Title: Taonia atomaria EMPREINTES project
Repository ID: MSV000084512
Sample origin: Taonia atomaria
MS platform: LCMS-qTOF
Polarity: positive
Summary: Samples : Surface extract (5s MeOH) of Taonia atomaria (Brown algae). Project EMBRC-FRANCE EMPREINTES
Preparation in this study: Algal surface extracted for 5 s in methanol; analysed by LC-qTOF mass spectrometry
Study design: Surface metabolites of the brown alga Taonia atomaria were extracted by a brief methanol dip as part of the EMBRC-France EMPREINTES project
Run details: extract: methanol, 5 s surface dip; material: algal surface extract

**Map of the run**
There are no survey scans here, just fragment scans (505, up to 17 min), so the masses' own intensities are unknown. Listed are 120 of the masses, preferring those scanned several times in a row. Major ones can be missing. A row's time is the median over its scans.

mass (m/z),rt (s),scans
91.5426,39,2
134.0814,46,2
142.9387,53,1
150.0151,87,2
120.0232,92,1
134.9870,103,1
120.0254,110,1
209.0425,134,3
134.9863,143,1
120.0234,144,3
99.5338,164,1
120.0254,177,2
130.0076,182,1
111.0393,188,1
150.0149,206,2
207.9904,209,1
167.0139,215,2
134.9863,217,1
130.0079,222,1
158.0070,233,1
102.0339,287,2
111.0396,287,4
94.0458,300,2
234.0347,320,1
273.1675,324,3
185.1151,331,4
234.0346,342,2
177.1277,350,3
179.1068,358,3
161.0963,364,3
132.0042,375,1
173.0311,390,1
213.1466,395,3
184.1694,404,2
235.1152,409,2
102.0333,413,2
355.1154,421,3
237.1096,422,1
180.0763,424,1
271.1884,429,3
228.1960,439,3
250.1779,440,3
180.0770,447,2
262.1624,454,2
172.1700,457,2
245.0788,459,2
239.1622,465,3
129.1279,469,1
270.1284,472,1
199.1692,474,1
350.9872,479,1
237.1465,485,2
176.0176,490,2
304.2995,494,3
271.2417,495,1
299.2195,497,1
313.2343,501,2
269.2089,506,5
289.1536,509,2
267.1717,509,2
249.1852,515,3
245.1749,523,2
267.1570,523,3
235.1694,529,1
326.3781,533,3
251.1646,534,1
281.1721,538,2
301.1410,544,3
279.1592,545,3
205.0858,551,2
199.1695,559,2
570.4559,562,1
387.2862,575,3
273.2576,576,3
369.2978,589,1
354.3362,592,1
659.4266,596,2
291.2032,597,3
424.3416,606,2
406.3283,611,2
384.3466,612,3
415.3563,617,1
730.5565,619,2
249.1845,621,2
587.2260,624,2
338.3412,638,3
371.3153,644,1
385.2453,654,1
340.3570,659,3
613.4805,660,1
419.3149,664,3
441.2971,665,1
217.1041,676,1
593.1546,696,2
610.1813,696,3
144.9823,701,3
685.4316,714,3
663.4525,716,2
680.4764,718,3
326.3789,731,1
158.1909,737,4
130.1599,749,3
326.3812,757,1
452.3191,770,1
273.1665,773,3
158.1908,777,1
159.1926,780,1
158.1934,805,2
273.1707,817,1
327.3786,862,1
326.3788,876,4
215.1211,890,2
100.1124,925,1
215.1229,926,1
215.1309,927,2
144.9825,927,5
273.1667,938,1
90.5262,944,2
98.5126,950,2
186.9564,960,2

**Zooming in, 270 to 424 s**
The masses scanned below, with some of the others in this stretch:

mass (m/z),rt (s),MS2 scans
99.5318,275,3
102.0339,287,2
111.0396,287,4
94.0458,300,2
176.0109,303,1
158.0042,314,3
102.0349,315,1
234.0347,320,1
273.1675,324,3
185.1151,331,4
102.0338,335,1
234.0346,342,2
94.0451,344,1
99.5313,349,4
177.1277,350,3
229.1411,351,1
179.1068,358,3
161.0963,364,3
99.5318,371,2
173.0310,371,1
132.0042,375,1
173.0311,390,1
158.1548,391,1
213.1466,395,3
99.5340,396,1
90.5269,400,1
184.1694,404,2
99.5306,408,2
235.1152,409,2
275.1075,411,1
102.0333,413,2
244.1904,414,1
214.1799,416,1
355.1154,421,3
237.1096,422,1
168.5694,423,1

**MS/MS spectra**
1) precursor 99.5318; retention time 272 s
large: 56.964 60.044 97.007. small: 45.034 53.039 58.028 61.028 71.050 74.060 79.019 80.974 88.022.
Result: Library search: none. No formula scored well.

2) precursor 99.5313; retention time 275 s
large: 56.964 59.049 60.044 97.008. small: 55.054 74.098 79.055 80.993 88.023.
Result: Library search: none. No formula scored well.

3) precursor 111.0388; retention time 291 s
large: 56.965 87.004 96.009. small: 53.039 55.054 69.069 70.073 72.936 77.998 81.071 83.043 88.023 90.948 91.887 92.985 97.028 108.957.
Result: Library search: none. No formula scored well.

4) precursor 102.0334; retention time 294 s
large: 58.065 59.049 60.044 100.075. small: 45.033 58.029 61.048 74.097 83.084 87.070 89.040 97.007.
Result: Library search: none. No formula scored well.

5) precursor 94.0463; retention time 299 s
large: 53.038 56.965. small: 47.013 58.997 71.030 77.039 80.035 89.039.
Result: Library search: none. No formula scored well.

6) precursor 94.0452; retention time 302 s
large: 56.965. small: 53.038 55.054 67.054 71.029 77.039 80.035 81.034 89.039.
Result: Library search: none. No formula scored well.

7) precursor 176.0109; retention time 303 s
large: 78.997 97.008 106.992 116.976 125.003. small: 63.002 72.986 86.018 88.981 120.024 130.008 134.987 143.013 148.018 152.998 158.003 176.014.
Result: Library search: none. Formula candidates: C4H6N3O3S+, score 0.89. Top candidate: [M+H]+ of C4H5N3O3S. Under C4H6N3O3S+: fragment formulas: 148.018 C3H6N3O2S+, 130.008 C3H4N3OS+, 116.976 C2HN2O2S+.

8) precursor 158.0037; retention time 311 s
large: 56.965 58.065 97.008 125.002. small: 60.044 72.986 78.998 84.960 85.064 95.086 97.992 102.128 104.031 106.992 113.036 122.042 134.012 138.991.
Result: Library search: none. No formula scored well.

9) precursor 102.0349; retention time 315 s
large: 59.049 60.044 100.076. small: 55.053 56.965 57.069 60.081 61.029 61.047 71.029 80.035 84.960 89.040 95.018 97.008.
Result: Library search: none. No formula scored well. Low-mass fragments fit 55.053 C4H7+.

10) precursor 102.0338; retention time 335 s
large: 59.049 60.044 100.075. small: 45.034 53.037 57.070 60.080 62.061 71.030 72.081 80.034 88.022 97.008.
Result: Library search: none. No formula scored well.

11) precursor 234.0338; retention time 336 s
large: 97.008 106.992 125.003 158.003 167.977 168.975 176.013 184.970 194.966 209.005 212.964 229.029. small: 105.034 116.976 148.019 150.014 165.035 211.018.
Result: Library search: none. No formula scored well.

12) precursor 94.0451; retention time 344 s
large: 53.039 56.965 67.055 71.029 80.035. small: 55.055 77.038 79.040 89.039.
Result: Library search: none. No formula scored well.

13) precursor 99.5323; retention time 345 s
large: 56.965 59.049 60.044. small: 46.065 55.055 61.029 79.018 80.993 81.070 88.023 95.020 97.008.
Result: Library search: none. No formula scored well.

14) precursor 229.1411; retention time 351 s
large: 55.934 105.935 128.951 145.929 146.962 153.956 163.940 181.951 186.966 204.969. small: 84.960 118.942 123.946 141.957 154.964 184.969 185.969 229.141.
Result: Likely inorganic or metal-containing ion.

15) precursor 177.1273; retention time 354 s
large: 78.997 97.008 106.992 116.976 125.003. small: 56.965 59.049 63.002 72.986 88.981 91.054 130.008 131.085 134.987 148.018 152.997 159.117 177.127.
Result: Ion formula probably C12H17O+. The call may need more than this one scan. Much of the strong signal is not assigned to this ion.

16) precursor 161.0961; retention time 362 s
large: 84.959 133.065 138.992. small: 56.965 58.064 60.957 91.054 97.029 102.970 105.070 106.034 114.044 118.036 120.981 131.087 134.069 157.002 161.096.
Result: Ion formula probably C11H13O+. Much of the strong signal is not assigned to this ion.

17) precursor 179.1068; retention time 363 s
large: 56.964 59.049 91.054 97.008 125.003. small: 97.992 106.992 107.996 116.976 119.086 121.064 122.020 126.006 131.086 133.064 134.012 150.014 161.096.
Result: Likely formula C11H14O2 ([M+H]+, ion C11H15O2+). Much of the strong signal is not assigned to this ion.

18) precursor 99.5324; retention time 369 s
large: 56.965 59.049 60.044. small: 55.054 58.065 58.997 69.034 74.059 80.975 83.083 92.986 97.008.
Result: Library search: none. No formula scored well.

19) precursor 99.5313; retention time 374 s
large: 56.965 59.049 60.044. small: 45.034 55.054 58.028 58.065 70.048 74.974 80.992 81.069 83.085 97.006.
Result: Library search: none. No formula scored well.

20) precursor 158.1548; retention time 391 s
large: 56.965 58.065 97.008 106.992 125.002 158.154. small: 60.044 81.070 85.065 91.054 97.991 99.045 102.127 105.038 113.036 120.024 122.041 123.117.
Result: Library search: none. No formula scored well. Low-mass fragments fit 102.127 C6H16N+, 60.044 C2H6NO+, 58.065 C3H8N+.

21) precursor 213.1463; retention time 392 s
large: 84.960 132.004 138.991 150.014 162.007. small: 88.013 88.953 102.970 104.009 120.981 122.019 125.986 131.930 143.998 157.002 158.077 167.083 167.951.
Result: Ion formula probably C12H21O3+. The call may need more than this one scan. Much of the strong signal is not assigned to this ion.

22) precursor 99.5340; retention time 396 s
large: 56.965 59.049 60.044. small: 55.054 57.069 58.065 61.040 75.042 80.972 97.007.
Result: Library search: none. No formula scored well.

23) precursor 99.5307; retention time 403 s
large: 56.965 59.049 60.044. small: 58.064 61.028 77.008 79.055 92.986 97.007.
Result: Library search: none. No formula scored well.

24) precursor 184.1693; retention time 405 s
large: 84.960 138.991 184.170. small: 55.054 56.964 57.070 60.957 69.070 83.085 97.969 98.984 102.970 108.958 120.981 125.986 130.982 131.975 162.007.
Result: Ion formula probably C11H22NO+.

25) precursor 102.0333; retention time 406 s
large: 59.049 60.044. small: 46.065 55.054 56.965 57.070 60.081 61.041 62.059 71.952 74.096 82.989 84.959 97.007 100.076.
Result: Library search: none. No formula scored well.

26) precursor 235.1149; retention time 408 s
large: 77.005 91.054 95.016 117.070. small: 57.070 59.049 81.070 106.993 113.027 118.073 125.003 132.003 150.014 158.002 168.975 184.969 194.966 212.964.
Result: Ion formula probably C14H19OS+.
Peaks: 117.070: C9H9+; 91.054: C7H7+; 81.070: C6H9+; 77.005: C2H5OS+; 59.049: C3H7O+; 57.070: C4H9+

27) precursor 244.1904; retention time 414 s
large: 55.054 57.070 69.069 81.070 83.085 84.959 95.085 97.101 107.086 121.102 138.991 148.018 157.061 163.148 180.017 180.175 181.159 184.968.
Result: Likely formula C13H25NO3 ([M+H]+, ion C13H26NO3+). Class: Fatty Acyls.
Candidates for C13H25NO3 [M+H]+, with the chance of each: 0.15 13-amino-13-oxotridecanoic acid, NC(=O)CCCCCCCCCCCC(=O)O (in silico); 0.85 not listed
Peaks: 181.159: C12H21O+ (loss of CH5NO2); 180.175: C12H22N+ (loss of CH2O2 + H2O); 163.148: C12H19+; 121.102: C9H13+; 107.086: C8H11+; 97.101: C7H13+; 95.085: C7H11+; 83.085: C6H11+; 81.070: C6H9+; 69.069: C5H9+; 57.070: C4H9+; 55.054: C4H7+

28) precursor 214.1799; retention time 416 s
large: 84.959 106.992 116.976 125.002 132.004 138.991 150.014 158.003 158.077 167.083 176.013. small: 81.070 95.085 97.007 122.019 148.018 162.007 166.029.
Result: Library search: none. No formula scored well. Low-mass fragments fit 81.070 C6H9+.

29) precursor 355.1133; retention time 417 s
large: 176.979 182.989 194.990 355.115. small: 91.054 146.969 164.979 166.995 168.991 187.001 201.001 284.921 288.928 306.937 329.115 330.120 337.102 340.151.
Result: Ion formula probably C18H20NaO6+.
Peaks: 355.115: C18H20NaO6+ precursor; 337.102: C18H18NaO5+ (loss of H2O); 194.990: C6H4NaO6+; 182.989: C5H4NaO6+; 166.995: C5H4NaO5+; 91.054: C7H7+

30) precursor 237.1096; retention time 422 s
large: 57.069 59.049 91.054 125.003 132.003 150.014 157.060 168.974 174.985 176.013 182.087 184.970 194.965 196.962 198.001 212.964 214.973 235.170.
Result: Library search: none. No formula scored well. Low-mass fragments fit 59.049 C3H7O+, 57.069 C4H9+.

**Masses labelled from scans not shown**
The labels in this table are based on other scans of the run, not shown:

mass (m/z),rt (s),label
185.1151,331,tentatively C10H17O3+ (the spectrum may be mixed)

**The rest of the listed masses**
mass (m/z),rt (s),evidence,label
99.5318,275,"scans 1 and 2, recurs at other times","unlabelled (perhaps background, or a peak's tail)"
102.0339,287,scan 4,unlabelled
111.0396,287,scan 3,unlabelled
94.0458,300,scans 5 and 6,unlabelled
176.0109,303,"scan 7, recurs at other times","unlabelled (perhaps background, or a peak's tail)"
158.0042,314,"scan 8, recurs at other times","unlabelled (perhaps background, or a peak's tail)"
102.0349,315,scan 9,unlabelled
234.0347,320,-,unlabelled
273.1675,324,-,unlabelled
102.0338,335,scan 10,unlabelled
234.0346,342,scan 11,unlabelled
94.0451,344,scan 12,unlabelled
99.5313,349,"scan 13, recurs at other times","unlabelled (perhaps background, or a peak's tail)"
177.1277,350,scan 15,tentatively C12H17O+ (the spectrum may be mixed)
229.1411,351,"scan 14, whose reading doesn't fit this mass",unlabelled
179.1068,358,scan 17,probably C11H14O2 [M+H]+ (the spectrum may be mixed)
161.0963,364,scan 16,tentatively C11H13O+ (the spectrum may be mixed)
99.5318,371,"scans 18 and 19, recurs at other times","unlabelled (perhaps background, or a peak's tail)"
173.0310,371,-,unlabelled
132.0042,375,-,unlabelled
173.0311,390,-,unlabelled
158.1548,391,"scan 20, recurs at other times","unlabelled (perhaps background, or a peak's tail)"
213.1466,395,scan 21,tentatively C12H21O3+ (the spectrum may be mixed)
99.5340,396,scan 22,unlabelled
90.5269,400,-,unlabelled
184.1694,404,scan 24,tentatively C11H22NO+
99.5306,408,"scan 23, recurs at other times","unlabelled (perhaps background, or a peak's tail)"
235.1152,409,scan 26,tentatively C14H19OS+
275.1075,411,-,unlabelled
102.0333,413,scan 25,unlabelled
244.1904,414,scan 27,probably C13H25NO3 [M+H]+
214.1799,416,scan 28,unlabelled
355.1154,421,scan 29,tentatively C18H20NaO6+
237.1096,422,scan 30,unlabelled
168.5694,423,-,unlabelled